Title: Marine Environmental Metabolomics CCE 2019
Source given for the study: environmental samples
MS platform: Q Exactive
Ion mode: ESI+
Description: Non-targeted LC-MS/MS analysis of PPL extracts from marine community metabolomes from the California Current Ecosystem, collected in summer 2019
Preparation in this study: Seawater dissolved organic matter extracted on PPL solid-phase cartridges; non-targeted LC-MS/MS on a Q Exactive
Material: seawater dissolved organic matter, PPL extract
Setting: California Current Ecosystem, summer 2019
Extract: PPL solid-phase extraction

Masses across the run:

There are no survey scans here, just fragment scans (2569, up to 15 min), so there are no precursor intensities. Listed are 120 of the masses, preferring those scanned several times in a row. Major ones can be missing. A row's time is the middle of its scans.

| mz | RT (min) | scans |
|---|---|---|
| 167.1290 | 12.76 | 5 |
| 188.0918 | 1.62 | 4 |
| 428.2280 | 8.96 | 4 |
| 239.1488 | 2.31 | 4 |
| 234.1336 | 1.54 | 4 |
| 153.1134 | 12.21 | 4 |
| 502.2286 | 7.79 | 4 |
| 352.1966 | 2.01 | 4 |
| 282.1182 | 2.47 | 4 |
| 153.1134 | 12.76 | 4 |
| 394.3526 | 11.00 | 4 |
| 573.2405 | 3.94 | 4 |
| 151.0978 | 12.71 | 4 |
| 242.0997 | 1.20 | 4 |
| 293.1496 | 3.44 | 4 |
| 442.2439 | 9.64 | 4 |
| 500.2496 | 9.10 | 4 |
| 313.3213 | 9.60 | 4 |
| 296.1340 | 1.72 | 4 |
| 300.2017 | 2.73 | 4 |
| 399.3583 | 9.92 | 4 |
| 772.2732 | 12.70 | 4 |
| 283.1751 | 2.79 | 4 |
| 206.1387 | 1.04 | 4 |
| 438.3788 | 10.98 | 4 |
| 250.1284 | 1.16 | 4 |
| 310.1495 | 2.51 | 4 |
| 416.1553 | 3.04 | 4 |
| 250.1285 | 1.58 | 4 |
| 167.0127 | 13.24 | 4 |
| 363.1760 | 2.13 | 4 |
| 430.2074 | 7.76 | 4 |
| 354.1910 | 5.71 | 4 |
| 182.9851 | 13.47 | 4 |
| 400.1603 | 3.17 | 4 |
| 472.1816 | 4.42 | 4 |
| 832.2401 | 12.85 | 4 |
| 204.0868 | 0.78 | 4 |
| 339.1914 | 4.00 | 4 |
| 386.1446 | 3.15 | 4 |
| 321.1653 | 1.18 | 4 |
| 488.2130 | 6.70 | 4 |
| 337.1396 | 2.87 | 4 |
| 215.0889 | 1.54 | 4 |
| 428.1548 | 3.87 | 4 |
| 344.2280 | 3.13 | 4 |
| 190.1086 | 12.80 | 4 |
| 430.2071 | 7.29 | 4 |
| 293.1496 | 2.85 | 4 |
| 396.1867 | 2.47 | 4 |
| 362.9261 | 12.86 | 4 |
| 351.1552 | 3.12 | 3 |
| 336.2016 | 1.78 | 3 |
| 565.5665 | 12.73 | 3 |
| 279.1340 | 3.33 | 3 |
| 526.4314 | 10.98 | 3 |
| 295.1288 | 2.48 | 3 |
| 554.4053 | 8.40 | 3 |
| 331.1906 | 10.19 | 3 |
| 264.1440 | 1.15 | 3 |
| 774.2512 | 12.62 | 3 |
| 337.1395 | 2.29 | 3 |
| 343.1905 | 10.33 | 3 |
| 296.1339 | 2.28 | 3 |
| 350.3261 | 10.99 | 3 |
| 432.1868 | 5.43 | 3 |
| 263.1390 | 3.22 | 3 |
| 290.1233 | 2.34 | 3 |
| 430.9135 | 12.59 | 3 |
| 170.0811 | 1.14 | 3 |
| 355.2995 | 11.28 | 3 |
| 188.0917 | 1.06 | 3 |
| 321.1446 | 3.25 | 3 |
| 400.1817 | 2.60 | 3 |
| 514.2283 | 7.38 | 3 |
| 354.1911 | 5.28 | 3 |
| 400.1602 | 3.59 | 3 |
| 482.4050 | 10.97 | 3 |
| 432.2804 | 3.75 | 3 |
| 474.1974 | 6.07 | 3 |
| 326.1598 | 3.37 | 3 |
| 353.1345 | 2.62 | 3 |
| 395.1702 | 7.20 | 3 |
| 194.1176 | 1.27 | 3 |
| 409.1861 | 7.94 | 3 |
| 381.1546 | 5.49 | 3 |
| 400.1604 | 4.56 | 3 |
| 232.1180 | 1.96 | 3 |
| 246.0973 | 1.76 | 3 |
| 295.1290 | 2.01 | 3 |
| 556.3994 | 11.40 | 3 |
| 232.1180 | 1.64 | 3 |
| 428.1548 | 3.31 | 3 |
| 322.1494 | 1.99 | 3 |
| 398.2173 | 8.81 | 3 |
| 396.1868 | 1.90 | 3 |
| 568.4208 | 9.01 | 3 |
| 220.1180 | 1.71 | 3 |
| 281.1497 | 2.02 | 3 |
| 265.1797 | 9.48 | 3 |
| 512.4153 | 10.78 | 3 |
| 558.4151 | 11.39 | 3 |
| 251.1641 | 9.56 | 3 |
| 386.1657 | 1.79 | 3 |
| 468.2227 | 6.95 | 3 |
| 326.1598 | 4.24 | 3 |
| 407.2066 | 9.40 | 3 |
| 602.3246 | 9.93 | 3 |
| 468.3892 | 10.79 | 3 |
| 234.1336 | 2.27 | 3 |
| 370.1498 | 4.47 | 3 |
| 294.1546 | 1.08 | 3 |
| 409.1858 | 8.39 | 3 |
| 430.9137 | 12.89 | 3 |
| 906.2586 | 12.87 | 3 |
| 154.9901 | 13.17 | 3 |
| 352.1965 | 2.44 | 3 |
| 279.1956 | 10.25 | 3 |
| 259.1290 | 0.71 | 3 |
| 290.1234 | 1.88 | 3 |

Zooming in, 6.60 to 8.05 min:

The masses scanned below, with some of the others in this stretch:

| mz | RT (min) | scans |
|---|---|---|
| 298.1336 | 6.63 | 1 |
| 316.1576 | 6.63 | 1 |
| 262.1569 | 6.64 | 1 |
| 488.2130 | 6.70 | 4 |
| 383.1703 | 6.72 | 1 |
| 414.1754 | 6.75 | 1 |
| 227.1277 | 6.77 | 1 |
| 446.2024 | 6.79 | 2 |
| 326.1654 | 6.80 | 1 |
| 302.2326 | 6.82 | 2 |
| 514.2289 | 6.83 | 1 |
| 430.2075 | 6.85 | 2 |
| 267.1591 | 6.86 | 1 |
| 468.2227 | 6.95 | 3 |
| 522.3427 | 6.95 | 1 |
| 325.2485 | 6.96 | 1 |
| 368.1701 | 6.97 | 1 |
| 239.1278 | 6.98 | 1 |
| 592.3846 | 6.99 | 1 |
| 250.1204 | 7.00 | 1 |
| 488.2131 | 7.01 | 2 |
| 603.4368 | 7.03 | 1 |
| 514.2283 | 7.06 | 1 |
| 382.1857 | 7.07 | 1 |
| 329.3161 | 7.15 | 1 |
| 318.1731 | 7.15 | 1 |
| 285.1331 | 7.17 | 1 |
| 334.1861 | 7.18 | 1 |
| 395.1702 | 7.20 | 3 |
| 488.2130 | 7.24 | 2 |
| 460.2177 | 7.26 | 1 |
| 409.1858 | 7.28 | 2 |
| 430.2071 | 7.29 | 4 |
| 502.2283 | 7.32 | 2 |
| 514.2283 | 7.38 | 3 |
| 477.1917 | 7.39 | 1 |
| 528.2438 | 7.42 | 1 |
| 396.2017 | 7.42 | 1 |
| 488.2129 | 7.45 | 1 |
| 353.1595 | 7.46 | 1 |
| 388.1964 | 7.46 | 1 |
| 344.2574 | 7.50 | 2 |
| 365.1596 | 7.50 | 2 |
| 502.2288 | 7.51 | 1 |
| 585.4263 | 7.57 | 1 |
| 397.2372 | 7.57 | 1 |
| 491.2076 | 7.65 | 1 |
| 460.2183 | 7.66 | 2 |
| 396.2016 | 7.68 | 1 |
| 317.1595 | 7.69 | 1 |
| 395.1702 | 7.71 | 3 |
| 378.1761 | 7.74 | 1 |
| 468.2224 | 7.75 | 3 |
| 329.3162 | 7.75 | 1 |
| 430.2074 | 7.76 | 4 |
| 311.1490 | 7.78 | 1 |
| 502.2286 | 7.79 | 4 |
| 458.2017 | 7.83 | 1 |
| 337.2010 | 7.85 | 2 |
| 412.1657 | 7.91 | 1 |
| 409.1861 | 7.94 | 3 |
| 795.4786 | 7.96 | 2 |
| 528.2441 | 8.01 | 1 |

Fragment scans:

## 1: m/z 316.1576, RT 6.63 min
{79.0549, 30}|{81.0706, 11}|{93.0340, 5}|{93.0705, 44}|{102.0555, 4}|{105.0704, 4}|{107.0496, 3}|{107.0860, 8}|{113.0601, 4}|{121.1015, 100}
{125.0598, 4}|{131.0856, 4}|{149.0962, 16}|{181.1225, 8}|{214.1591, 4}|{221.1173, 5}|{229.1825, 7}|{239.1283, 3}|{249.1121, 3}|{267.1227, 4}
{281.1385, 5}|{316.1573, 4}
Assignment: Composition C15H26NO4S+; not identified further. Confidence 1.00.
Peaks:
79.0549 = C6H7+
81.0706 = C6H9+
93.0340 = C6H5O+
93.0705 = C7H9+
107.0860 = C8H11+
113.0601 = C6H9O2+
121.1015 = C9H13+
149.0962 = C10H13O+
181.1225 = C11H17O2+
214.1591 = C15H20N+
221.1173 = C13H17O3+
316.1573 = C15H26NO4S+ (precursor)

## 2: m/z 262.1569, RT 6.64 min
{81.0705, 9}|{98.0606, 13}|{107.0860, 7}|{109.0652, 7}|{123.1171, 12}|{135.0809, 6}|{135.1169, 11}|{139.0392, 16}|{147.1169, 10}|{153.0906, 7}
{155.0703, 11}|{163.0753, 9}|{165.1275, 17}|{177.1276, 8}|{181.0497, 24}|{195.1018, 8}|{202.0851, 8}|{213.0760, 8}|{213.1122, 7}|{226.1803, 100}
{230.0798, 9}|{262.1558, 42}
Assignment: Precursor loses HCl to 226.1803. Fragments with one fitting formula: 147.1169 C11H15+, 135.1169 C10H15+, 135.0809 C9H11O+, 123.1171 C9H15+, 109.0652 C7H9O+, 107.0860 C8H11+, 98.0606 C5H8NO+, 81.0705 C6H9+.

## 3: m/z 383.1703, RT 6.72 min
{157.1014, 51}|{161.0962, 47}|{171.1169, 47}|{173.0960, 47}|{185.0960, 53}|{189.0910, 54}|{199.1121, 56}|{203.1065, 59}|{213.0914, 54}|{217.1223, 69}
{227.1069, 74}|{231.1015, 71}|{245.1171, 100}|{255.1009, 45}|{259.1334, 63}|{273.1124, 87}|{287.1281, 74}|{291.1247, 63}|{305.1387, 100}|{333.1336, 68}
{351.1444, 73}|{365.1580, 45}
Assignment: Composition C19H27O8+; not identified further. Confidence 1.00.
Peaks:
157.1014 = C12H13+
161.0962 = C11H13O+
171.1169 = C13H15+
173.0960 = C12H13O+
185.0960 = C13H13O+
189.0910 = C12H13O2+
199.1121 = C14H15O+
203.1065 = C13H15O2+
217.1223 = C14H17O2+
231.1015 = C14H15O3+
245.1171 = C15H17O3+
259.1334 = C16H19O3+
273.1124 = C16H17O4+
287.1281 = C17H19O4+
291.1247 = C16H19O5+
305.1387 = C17H21O5+
333.1336 = C18H21O6+
351.1444 = C18H23O7+

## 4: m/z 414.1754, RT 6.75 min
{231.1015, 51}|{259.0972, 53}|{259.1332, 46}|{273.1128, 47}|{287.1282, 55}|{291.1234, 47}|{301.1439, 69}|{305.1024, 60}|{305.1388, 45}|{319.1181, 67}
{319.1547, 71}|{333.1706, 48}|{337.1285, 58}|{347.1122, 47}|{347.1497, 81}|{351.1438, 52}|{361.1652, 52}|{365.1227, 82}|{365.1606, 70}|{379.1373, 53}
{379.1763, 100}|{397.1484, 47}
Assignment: Ion C19H28NO9+, likely [M+NH4]+ of C19H24O9; structure open. Confidence 0.97.
Peaks:
231.1015 = C14H15O3+
259.1332 = C16H19O3+
273.1128 = C16H17O4+
287.1282 = C17H19O4+
291.1234 = C16H19O5+
301.1439 = C18H21O4+
305.1024 = C16H17O6+
305.1388 = C17H21O5+
319.1181 = C17H19O6+
319.1547 = C18H23O5+
337.1285 = C17H21O7+
347.1122 = C18H19O7+
351.1438 = C18H23O7+
365.1227 = C18H21O8+

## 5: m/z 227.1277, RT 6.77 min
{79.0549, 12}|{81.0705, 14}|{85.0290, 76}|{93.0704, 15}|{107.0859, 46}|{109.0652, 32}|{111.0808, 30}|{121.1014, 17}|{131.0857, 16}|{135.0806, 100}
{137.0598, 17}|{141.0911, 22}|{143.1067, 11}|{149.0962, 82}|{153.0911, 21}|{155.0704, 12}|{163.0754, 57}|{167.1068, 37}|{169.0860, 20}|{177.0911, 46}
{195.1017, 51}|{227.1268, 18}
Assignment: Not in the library, but it fragments like Methyl jasmonate (CCC=CCC1C(=O)CCC1CC(=O)OC) offset by +1.9793 = +O -CH2. That gives C12H18O4 ([M+H]+). The link is tentative.
Peaks:
79.0549 = C6H7+
81.0705 = C6H9+
85.0290 = C4H5O2+
93.0704 = C7H9+
107.0859 = C8H11+
109.0652 = C7H9O+
111.0808 = C7H11O+
121.1014 = C9H13+
131.0857 = C10H11+
135.0806 = C9H11O+
137.0598 = C8H9O2+
149.0962 = C10H13O+
153.0911 = C9H13O2+
167.1068 = C10H15O2+
169.0860 = C9H13O3+
177.0911 = C11H13O2+
195.1017 = C11H15O3+
227.1268 = C12H19O4+ (precursor)

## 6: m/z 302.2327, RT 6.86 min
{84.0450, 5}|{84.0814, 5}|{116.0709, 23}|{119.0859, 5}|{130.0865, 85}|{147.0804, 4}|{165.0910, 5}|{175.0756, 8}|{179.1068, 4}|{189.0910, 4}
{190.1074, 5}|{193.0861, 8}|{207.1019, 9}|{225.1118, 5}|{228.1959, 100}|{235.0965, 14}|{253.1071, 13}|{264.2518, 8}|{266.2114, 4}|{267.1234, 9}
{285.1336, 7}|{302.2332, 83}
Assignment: Ion C16H32NO4+, likely [M+H]+ of C16H31NO4; structure open. Confidence 0.77.
Peaks:
84.0450 = C4H6NO+
84.0814 = C5H10N+
116.0709 = C5H10NO2+
119.0859 = C9H11+
130.0865 = C6H12NO2+
147.0804 = C10H11O+
165.0910 = C10H13O2+
190.1074 = C8H16NO4+
228.1959 = C13H26NO2+
266.2114 = C16H28NO2+
302.2332 = C16H32NO4+ (precursor)

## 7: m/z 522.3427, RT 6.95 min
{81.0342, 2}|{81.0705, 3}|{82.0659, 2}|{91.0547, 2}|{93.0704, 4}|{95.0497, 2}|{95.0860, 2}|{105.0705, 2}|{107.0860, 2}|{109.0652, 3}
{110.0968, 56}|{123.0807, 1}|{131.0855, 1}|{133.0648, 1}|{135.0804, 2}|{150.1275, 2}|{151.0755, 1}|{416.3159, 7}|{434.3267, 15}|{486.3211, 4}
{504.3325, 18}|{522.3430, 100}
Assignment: Composition C29H48NO7+; not identified further. Confidence 0.99.
Peaks:
81.0705 = C6H9+
93.0704 = C7H9+
109.0652 = C7H9O+
110.0968 = C7H12N+
416.3159 = C26H42NO3+
434.3267 = C26H44NO4+
486.3211 = C29H44NO5+
504.3325 = C29H46NO6+
522.3430 = C29H48NO7+ (precursor)

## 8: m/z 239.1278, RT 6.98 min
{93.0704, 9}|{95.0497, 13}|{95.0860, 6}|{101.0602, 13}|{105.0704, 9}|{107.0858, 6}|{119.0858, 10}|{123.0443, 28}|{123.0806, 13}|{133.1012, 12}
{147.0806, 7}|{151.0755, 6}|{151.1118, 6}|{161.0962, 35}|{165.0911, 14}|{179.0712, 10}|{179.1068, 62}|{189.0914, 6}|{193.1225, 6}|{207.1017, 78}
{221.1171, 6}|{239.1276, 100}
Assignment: Level 3: related to the [M+H]+ ion of Methyl jasmonate, CCC=CCC1C(=O)CCC1CC(=O)OC, with +O -H2 (+13.9793 Da). That gives C13H18O4 ([M+H]+). Suggests CH2 oxidized to a carbonyl. Treat the relationship as a lead only.
Peaks:
93.0704 = C7H9+
95.0497 = C6H7O+
95.0860 = C7H11+
105.0704 = C8H9+
107.0858 = C8H11+
119.0858 = C9H11+
123.0443 = C7H7O2+
123.0806 = C8H11O+
133.1012 = C10H13+
147.0806 = C10H11O+
151.0755 = C9H11O2+
151.1118 = C10H15O+
161.0962 = C11H13O+
165.0911 = C10H13O2+
179.0712 = C10H11O3+
179.1068 = C11H15O2+
189.0914 = C12H13O2+
193.1225 = C12H17O2+
207.1017 = C12H15O3+
221.1171 = C13H17O3+
239.1276 = C13H19O4+ (precursor)

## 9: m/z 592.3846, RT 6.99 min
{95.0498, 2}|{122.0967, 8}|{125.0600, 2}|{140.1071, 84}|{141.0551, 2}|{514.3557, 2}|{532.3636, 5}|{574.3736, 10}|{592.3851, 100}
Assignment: Composition C33H54NO8+; not identified further. Confidence 0.91.
Peaks:
122.0967 = C8H12N+
140.1071 = C8H14NO+
532.3636 = C31H50NO6+
574.3736 = C33H52NO7+
592.3851 = C33H54NO8+ (precursor)

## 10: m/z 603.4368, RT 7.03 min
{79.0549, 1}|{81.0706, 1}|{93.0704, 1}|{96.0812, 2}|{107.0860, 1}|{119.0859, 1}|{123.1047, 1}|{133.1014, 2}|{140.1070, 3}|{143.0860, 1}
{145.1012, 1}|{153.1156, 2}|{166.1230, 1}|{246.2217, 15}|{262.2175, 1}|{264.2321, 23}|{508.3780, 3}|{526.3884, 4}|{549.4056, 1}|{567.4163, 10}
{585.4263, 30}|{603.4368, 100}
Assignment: Composition C35H59N2O6+; not identified further. Confidence 0.98.
Peaks:
93.0704 = C7H9+
96.0812 = C6H10N+
107.0860 = C8H11+
119.0859 = C9H11+
133.1014 = C10H13+
140.1070 = C8H14NO+
166.1230 = C10H16NO+
246.2217 = C17H28N+
264.2321 = C17H30NO+
549.4056 = C35H53N2O3+
567.4163 = C35H55N2O4+
585.4263 = C35H57N2O5+
603.4368 = C35H59N2O6+ (precursor)

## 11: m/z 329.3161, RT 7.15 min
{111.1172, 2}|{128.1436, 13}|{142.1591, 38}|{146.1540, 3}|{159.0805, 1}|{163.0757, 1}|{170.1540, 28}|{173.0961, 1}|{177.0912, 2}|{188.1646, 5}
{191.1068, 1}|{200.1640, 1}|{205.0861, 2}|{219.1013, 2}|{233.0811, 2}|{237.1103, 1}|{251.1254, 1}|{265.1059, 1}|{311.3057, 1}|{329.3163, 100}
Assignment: Ion C19H41N2O2+, likely [M+H]+ of C19H40N2O2; structure open. Confidence 0.96.
Peaks:
111.1172 = C8H15+
128.1436 = C8H18N+
142.1591 = C9H20N+
146.1540 = C8H20NO+
170.1540 = C10H20NO+
188.1646 = C10H22NO2+
329.3163 = C19H41N2O2+ (precursor)

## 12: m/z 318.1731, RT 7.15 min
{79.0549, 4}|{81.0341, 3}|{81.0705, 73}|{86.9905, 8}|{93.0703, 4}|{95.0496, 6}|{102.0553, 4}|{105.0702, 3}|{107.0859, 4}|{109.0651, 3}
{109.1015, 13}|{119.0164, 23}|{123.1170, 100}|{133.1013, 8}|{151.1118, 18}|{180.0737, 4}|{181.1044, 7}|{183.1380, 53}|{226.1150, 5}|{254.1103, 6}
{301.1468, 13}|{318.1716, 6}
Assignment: Composition C15H28NO4S+; not identified further. Confidence 0.96. Likely class: Carboxylic acids and derivatives.
Peaks:
81.0705 = C6H9+
86.9905 = C3H3OS+
95.0496 = C6H7O+
102.0553 = C4H8NO2+
109.1015 = C8H13+
119.0164 = C4H7O2S+
123.1170 = C9H15+
133.1013 = C10H13+
151.1118 = C10H15O+
181.1044 = C11H17S+
183.1380 = C11H19O2+
301.1468 = C15H25O4S+
318.1716 = C15H28NO4S+ (precursor)

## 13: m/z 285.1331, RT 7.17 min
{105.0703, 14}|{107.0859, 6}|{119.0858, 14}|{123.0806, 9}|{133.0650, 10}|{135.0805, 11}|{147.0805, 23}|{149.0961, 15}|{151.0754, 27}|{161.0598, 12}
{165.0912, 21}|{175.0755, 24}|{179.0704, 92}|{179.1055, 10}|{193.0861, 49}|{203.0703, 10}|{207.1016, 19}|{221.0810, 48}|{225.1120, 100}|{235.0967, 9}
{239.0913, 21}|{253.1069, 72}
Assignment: Ion C14H21O6+, likely [M+H]+ of C14H20O6; structure open. Confidence 0.99.
Peaks:
105.0703 = C8H9+
107.0859 = C8H11+
119.0858 = C9H11+
123.0806 = C8H11O+
133.0650 = C9H9O+
135.0805 = C9H11O+
147.0805 = C10H11O+
149.0961 = C10H13O+
151.0754 = C9H11O2+
165.0912 = C10H13O2+
175.0755 = C11H11O2+
179.0704 = C10H11O3+
193.0861 = C11H13O3+
203.0703 = C12H11O3+
207.1016 = C12H15O3+
221.0810 = C12H13O4+
225.1120 = C12H17O4+
235.0967 = C13H15O4+
239.0913 = C12H15O5+
253.1069 = C13H17O5+

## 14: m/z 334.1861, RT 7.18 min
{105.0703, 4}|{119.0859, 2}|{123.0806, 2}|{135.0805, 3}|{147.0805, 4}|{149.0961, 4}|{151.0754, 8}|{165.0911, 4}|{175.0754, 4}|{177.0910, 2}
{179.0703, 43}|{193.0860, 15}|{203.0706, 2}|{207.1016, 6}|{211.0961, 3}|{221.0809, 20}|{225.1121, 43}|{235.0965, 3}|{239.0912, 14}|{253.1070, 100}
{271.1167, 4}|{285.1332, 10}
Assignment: Ion C15H28NO7+, likely [M+NH4]+ of C15H24O7; structure open. Confidence 0.97.
Peaks:
147.0805 = C10H11O+
149.0961 = C10H13O+
151.0754 = C9H11O2+
165.0911 = C10H13O2+
175.0754 = C11H11O2+
179.0703 = C10H11O3+
207.1016 = C12H15O3+
221.0809 = C12H13O4+
225.1121 = C12H17O4+
239.0912 = C12H15O5+
253.1070 = C13H17O5+
285.1332 = C14H21O6+

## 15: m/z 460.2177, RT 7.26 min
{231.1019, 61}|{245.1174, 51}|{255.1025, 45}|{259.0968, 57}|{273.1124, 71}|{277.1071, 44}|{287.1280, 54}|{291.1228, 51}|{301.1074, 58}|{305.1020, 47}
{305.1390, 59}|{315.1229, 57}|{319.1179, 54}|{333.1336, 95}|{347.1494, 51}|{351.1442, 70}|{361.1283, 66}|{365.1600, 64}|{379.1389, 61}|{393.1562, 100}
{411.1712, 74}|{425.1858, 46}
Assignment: Ion C21H34NO10+, likely [M+NH4]+ of C21H30O10; structure open. Confidence 0.90.
Peaks:
231.1019 = C14H15O3+
245.1174 = C15H17O3+
315.1229 = C18H19O5+
333.1336 = C18H21O6+
347.1494 = C19H23O6+
351.1442 = C18H23O7+
361.1283 = C19H21O7+
365.1600 = C19H25O7+
379.1389 = C19H23O8+
393.1562 = C20H25O8+

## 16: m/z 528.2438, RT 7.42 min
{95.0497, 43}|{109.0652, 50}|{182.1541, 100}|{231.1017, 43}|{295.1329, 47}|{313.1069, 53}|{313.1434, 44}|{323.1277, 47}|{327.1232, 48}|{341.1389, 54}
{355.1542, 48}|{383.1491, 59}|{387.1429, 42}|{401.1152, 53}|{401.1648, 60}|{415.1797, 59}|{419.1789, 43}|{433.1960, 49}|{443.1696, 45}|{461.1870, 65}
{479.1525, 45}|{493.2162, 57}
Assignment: Tentative composition C25H38NO11+. Another ion of the same compound would help confirm this.

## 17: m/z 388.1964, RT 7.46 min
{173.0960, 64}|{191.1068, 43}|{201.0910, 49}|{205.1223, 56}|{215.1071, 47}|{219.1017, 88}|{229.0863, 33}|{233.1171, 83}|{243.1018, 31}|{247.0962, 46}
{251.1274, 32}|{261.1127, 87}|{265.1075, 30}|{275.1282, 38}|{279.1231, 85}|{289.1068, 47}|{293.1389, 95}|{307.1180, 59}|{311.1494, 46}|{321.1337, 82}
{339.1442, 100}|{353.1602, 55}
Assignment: Ion C18H30NO8+, likely [M+NH4]+ of C18H26O8; structure open. Confidence 0.99.
Peaks:
173.0960 = C12H13O+
191.1068 = C12H15O2+
201.0910 = C13H13O2+
205.1223 = C13H17O2+
243.1018 = C15H15O3+
261.1127 = C15H17O4+
275.1282 = C16H19O4+
279.1231 = C15H19O5+
289.1068 = C16H17O5+
293.1389 = C16H21O5+
307.1180 = C16H19O6+
311.1494 = C16H23O6+
321.1337 = C17H21O6+
339.1442 = C17H23O7+
353.1602 = C18H25O7+

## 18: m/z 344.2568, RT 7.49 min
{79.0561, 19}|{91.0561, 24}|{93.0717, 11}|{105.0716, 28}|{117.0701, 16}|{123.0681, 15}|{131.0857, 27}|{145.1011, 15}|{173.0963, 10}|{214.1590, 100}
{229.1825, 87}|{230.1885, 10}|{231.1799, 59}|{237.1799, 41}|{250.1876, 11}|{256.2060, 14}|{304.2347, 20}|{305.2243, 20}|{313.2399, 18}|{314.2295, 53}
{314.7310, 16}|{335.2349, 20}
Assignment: Fragments with one fitting formula: 145.1011 C11H13+, 131.0857 C10H11+, 117.0701 C9H9+.

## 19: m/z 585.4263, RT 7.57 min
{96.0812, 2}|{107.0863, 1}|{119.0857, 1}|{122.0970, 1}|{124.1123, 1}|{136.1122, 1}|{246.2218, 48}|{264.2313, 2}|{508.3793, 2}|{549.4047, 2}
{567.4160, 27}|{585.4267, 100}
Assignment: Composition C35H57N2O5+; not identified further. Confidence 0.99.
Peaks:
96.0812 = C6H10N+
246.2218 = C17H28N+
567.4160 = C35H55N2O4+
585.4267 = C35H57N2O5+ (precursor)

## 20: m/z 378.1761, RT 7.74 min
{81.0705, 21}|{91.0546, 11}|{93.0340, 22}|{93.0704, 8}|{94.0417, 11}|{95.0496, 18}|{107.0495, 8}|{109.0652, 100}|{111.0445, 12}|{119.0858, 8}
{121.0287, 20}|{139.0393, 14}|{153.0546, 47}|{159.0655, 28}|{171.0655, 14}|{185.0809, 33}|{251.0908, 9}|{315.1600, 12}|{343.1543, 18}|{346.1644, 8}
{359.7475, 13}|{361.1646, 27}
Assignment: Ion C16H28NO9+, likely [M+NH4]+ of C16H24O9; structure open. Confidence 0.86.
Peaks:
81.0705 = C6H9+
91.0546 = C7H7+
93.0340 = C6H5O+
93.0704 = C7H9+
94.0417 = C6H6O+•
95.0496 = C6H7O+
107.0495 = C7H7O+
109.0652 = C7H9O+
111.0445 = C6H7O2+
119.0858 = C9H11+
121.0287 = C7H5O2+
139.0393 = C7H7O3+
153.0546 = C8H9O3+
159.0655 = C7H11O4+
171.0655 = C8H11O4+
185.0809 = C9H13O4+

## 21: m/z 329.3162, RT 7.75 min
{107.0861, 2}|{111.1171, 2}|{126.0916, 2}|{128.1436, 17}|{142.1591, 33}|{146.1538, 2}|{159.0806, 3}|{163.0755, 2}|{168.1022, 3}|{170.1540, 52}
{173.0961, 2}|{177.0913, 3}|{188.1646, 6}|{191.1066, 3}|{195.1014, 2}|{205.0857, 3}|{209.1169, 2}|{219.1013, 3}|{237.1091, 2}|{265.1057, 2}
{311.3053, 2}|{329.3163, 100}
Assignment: Ion C19H41N2O2+, likely [M+H]+ of C19H40N2O2; structure open. Confidence 0.94.
Peaks:
128.1436 = C8H18N+
142.1591 = C9H20N+
146.1538 = C8H20NO+
170.1540 = C10H20NO+
188.1646 = C10H22NO2+
329.3163 = C19H41N2O2+ (precursor)

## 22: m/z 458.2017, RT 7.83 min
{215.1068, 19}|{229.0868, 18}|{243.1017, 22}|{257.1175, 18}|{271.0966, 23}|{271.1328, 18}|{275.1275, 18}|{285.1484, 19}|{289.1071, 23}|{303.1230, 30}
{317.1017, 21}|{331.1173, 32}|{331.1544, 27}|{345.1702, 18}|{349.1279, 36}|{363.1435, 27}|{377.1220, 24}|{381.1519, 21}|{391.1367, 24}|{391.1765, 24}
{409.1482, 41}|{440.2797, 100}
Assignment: Ion C21H32NO10+, likely [M+NH4]+ of C21H28O10; structure open.

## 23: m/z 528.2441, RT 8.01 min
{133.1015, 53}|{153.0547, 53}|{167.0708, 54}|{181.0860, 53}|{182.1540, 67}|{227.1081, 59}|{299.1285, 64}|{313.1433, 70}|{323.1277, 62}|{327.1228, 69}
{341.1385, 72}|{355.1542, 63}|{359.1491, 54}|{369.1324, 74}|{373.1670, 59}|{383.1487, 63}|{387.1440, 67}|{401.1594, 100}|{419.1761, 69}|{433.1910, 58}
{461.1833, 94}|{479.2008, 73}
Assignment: Tentative composition C25H38NO11+.

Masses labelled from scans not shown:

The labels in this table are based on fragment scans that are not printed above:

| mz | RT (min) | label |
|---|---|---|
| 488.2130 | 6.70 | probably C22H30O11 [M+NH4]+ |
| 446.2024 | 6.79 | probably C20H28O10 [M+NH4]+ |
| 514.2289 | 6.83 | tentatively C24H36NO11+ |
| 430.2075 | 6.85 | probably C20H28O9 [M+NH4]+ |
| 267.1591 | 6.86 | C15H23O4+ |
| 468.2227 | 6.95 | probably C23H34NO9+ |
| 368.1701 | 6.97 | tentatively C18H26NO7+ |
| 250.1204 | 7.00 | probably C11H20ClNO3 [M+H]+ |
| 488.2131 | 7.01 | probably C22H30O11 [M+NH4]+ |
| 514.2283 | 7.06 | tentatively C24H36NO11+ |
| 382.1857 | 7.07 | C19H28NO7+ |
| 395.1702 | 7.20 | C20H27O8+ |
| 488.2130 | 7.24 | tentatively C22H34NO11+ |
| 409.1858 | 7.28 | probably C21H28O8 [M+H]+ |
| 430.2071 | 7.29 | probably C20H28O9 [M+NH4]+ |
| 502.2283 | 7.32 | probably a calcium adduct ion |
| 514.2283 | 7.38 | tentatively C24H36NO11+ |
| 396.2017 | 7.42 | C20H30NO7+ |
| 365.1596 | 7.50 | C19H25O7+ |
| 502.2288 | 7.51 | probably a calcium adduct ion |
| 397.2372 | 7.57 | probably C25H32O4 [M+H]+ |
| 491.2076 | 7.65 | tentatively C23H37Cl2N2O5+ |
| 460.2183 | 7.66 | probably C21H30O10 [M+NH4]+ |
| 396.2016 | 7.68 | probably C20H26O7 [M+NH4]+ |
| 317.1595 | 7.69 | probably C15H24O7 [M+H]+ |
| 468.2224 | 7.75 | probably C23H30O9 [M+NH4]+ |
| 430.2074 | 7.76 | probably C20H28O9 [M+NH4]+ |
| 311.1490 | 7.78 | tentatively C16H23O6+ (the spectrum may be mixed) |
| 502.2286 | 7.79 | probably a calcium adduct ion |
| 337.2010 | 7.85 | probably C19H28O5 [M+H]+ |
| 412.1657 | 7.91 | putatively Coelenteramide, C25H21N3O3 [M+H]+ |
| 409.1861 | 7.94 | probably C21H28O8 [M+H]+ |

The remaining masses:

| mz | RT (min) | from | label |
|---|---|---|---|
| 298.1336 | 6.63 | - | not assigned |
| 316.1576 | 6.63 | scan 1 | C15H26NO4S+ |
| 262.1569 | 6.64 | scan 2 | not assigned |
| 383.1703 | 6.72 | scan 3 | C19H27O8+ |
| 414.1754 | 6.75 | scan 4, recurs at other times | probably C19H24O9 [M+NH4]+ (perhaps background, or a peak's tail) |
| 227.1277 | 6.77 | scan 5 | probably C12H18O4 [M+H]+ |
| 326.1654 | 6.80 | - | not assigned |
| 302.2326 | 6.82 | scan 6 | probably C16H31NO4 [M+H]+ |
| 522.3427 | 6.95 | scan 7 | C29H48NO7+ |
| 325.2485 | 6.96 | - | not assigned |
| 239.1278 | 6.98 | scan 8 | probably C13H18O4 [M+H]+ |
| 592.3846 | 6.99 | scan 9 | C33H54NO8+ |
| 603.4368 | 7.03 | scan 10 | C35H59N2O6+ |
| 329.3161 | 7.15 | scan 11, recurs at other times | probably C19H40N2O2 [M+H]+ (perhaps background, or a peak's tail) |
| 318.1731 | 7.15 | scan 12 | C15H28NO4S+ |
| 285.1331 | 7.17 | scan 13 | probably C14H20O6 [M+H]+ |
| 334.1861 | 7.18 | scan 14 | probably C15H24O7 [M+NH4]+ |
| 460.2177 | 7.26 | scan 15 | probably C21H30O10 [M+NH4]+ |
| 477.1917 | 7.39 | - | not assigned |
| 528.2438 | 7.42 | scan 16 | tentatively C25H38NO11+ |
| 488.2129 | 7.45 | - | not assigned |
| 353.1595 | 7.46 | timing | probably [M+H-H2O]+ of the molecule that gives 388.1964 (C18H26O8) |
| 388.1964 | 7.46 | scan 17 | probably C18H26O8 [M+NH4]+ |
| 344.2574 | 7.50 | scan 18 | not assigned |
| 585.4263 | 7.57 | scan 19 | C35H57N2O5+ |
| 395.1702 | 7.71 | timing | probably [M+H-H2O]+ of the molecule that gives 430.2074 (C20H28O9) |
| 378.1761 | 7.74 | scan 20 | probably C16H24O9 [M+NH4]+ |
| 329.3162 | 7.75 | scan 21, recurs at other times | probably C19H40N2O2 [M+H]+ (perhaps background, or a peak's tail) |
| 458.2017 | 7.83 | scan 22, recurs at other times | probably C21H28O10 [M+NH4]+ (perhaps background, or a peak's tail) |
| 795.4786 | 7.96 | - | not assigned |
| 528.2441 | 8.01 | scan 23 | tentatively C25H38NO11+ |

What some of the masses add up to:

- At 7.46 min, 2 masses probably come from one molecule, C18H26O8: 388.1964 [M+NH4]+ and 353.1595 [M+H-H2O]+.
- At 7.76 min, 2 masses probably come from one molecule, C20H28O9: 430.2074 [M+NH4]+ and 395.1702 [M+H-H2O]+.